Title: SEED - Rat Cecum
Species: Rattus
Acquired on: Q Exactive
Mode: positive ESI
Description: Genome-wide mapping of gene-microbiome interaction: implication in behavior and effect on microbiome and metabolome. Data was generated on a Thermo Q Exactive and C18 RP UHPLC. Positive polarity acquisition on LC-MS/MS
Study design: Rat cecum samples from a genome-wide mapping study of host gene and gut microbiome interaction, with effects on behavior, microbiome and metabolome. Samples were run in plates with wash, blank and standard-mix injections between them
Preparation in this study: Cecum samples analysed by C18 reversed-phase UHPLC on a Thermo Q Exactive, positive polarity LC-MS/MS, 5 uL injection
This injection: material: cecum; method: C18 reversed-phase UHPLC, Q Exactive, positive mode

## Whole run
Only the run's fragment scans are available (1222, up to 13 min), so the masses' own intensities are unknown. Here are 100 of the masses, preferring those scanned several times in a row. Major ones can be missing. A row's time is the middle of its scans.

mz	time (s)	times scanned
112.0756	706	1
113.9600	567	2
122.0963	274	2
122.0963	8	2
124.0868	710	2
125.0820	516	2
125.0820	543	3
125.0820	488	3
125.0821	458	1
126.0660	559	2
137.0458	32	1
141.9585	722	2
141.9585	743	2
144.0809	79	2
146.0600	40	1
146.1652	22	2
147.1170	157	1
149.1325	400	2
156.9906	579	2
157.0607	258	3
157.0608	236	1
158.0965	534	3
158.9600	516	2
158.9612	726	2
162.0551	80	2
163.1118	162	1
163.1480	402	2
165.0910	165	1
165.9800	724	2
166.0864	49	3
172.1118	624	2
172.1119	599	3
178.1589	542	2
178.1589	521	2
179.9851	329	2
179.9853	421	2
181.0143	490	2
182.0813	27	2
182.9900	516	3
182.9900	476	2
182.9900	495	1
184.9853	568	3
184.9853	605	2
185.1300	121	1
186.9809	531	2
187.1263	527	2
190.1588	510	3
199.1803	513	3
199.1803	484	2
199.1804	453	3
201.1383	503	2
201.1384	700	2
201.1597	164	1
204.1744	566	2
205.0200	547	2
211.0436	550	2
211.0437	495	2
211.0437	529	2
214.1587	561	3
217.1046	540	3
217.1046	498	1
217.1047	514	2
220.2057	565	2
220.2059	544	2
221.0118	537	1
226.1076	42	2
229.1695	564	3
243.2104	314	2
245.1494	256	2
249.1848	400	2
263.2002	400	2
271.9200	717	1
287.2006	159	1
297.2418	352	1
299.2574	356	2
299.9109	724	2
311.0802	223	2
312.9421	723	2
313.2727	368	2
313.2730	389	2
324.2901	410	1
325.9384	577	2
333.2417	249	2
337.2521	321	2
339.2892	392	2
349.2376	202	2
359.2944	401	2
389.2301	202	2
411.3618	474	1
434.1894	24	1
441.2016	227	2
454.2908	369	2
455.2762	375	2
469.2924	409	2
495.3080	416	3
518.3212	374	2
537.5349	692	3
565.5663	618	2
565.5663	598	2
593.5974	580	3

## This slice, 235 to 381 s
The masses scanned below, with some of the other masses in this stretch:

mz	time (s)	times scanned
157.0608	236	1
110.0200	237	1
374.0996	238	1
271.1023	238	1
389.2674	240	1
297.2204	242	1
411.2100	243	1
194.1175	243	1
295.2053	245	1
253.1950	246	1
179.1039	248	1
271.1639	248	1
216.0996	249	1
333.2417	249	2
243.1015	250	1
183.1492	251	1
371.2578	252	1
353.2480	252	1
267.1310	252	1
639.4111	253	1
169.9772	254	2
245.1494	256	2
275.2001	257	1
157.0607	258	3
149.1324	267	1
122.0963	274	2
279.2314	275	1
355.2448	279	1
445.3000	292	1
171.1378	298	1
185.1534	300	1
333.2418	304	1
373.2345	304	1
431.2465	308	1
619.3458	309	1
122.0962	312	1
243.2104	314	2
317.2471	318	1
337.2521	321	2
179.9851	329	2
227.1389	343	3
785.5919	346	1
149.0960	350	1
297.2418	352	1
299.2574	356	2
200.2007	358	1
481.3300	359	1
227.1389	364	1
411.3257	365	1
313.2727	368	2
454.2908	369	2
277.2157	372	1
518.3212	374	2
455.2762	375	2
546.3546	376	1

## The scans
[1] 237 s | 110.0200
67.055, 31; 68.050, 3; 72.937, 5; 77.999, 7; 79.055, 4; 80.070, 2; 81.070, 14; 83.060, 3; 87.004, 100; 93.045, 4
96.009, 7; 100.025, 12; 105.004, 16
Likely inorganic or metal-containing ion. This scan alone may not settle the call.

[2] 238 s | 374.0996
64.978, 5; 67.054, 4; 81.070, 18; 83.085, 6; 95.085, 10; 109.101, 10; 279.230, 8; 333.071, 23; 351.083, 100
Small ions: 109.101 C8H13+, 95.085 C7H11+, 83.085 C6H11+, 81.070 C6H9+. Formula: undetermined. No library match.

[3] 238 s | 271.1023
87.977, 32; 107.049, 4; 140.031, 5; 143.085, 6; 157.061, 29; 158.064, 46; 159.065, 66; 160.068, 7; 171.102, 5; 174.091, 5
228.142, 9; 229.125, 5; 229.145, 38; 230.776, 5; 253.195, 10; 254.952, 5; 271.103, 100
Small ions: 157.061 C6H9N2O3+. Formula: undetermined. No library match.

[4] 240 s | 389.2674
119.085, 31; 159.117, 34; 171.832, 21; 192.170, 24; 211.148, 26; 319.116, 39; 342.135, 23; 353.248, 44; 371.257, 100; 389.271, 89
Precursor loses H2O to 371.257. Best ion formula, uncertain: C24H37O4+.

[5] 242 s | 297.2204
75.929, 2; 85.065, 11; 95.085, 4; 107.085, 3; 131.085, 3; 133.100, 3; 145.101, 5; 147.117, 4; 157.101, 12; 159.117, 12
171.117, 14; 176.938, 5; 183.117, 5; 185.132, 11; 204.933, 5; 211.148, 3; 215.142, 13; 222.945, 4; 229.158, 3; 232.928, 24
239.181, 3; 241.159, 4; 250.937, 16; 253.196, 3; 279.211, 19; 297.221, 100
Precursor loses H2O to 279.211, C5H8 to 229.158. The ion is C21H29O+. This scan alone may not settle the call.

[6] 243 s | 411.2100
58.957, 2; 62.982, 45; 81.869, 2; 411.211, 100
Best ion formula, uncertain: C24H31N2O2S+.

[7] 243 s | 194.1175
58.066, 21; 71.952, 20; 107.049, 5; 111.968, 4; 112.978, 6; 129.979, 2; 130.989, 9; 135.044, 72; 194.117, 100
Precursor loses C3H9N to 135.044. Likely formula C11H16NO2 ([M]+, ion C11H16NO2+).
Structure candidates for C11H16NO2 [M]+, most likely first:
- (4-carboxyphenyl)methyl-trimethylazanium, C[N+](C)(C)Cc1ccc(C(=O)O)cc1: 48%
- (3-carboxyphenyl)methyl-trimethylazanium, C[N+](C)(C)Cc1cccc(C(=O)O)c1: 3%
- none of these: 49%

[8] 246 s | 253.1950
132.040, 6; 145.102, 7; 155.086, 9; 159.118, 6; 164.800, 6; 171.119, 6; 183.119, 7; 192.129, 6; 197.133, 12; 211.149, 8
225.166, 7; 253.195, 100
Precursor loses C3H6 to 211.149, C4H8 to 197.133. The ion is C19H25+. This scan alone may not settle the call.

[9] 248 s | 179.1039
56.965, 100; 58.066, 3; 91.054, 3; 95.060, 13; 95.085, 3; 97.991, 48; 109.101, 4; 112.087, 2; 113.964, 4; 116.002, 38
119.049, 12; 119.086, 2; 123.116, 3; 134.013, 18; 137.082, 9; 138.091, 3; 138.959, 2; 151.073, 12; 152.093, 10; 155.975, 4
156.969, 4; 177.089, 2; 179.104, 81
Precursor loses C2H4 to 151.073. The ion is C9H16NaO2+. Another ion of the same compound would help confirm this. Some main peaks are unassigned, so the spectrum may be mixed.

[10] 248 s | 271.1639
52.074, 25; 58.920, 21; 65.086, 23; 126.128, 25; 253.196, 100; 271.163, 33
Likely inorganic or metal-containing ion. This scan alone may not settle the call.

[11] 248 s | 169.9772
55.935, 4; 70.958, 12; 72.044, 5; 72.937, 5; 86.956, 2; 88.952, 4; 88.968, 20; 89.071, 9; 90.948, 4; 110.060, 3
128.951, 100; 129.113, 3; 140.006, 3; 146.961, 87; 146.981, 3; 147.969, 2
Likely inorganic or metal-containing ion.

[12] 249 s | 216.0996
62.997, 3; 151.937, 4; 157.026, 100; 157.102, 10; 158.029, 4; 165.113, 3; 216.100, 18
Precursor loses C3H9N to 157.026. Best ion formula, uncertain: C11H15NNaO2+.

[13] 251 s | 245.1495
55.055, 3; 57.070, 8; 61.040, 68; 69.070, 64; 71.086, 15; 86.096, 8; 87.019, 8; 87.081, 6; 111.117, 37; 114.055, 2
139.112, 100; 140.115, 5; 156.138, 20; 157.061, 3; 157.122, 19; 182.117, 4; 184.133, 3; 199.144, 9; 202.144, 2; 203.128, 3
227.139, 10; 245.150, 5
Tentatively 2-(carbamoylcarbamoyl)-2-ethyl-3-methylhexanoic acid, CCCC(C)C(CC)(C(=O)O)C(=O)NC(N)=O (C11H20N2O4, [M+H]+).
Structure candidates for C11H20N2O4 [M+H]+, most likely first:
- 2-(carbamoylcarbamoyl)-2-ethyl-3-methylhexanoic acid, CCCC(C)C(CC)(C(=O)O)C(=O)NC(N)=O: 67%
- none of these: 33%

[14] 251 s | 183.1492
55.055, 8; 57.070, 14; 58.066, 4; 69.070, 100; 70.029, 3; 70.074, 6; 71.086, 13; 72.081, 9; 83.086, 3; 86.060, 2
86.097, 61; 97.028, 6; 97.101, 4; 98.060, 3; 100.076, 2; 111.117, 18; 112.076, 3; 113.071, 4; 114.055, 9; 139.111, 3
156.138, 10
Likely formula C10H18N2O ([M+H]+, ion C10H19N2O+).

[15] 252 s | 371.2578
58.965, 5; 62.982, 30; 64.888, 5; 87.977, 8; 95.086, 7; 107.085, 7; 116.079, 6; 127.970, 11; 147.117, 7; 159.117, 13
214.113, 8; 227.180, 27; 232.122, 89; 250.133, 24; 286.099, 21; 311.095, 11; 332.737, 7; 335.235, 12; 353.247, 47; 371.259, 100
Precursor loses H2O to 353.247. The ion is C24H35O3+. This scan alone may not settle the call.

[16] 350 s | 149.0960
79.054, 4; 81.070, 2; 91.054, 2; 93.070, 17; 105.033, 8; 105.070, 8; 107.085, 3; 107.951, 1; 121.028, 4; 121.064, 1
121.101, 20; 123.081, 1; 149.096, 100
The ion is C10H13O+.

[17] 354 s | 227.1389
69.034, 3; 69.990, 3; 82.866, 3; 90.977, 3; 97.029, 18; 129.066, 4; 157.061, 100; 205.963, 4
Likely formula C11H18N2O3 ([M+H]+, ion C11H19N2O3+).

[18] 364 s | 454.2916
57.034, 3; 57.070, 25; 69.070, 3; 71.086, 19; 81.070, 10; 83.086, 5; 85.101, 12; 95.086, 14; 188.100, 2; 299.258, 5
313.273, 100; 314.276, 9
Fragments are those of a lysophosphatidylethanolamine. Mass fits LPE 16:0, C21H44NO7P, as [M+H]+. Branching and the place of the chain on the backbone are not determined.

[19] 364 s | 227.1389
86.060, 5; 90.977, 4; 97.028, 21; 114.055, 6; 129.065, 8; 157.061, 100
Likely formula C11H18N2O3 ([M+H]+, ion C11H19N2O3+).

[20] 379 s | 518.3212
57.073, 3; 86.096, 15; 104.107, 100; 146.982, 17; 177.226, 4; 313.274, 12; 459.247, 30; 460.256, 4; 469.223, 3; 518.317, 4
[M+Na]+ of LPC 16:0, C24H50NO7P; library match, given at the level the spectrum supports.

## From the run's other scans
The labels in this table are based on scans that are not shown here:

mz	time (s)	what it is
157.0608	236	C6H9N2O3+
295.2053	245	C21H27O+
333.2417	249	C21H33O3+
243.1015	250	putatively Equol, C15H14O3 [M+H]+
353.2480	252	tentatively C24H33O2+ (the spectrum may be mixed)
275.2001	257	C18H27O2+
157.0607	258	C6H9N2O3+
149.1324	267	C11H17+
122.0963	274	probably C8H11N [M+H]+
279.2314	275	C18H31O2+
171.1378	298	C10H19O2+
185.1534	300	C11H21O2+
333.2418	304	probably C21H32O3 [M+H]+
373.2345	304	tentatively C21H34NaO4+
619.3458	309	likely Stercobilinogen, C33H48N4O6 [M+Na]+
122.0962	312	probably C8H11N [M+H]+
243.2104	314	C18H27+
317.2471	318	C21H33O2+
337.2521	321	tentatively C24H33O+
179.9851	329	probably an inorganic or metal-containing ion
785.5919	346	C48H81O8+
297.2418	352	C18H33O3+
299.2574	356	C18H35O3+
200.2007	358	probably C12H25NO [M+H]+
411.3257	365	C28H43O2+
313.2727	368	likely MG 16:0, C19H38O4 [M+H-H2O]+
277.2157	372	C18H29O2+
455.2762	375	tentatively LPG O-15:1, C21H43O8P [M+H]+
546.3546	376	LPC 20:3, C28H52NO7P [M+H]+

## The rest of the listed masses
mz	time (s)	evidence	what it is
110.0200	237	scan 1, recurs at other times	probably an inorganic or metal-containing ion (perhaps background, or a peak's tail)
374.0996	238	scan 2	unlabelled
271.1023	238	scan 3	unlabelled
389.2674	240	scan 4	tentatively C24H37O4+
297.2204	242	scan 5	probably C21H29O+
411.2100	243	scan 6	tentatively C24H31N2O2S+
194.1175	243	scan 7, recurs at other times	probably C11H16NO2 [M]+ (perhaps background, or a peak's tail)
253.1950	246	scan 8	probably C19H25+
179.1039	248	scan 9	probably C9H16NaO2+ (the spectrum may be mixed)
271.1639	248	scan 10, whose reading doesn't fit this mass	unlabelled
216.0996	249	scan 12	tentatively C11H15NNaO2+
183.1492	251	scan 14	probably C10H18N2O [M+H]+
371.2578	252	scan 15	probably C24H35O3+
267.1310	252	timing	probably [M+Na]+ of the molecule that gives 245.1494 (C11H20N2O4)
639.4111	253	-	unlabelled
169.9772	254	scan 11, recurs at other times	probably an inorganic or metal-containing ion (perhaps background, or a peak's tail)
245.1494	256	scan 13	tentatively 2-(carbamoylcarbamoyl)-2-ethyl-3-methylhexanoic acid, C11H20N2O4 [M+H]+
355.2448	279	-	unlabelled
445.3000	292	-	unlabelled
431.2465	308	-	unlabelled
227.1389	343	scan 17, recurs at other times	probably C11H18N2O3 [M+H]+ (perhaps background, or a peak's tail)
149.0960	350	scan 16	C10H13O+
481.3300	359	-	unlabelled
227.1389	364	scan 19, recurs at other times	probably C11H18N2O3 [M+H]+ (perhaps background, or a peak's tail)
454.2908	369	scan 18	LPE 16:0, C21H44NO7P [M+H]+
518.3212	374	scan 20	putatively LPC 16:0, C24H50NO7P [M+Na]+

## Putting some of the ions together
- At 256 s, 2 masses probably come from one molecule, tentatively 2-(carbamoylcarbamoyl)-2-ethyl-3-methylhexanoic acid (C11H20N2O4): 245.1494 [M+H]+ and 267.1310 [M+Na]+.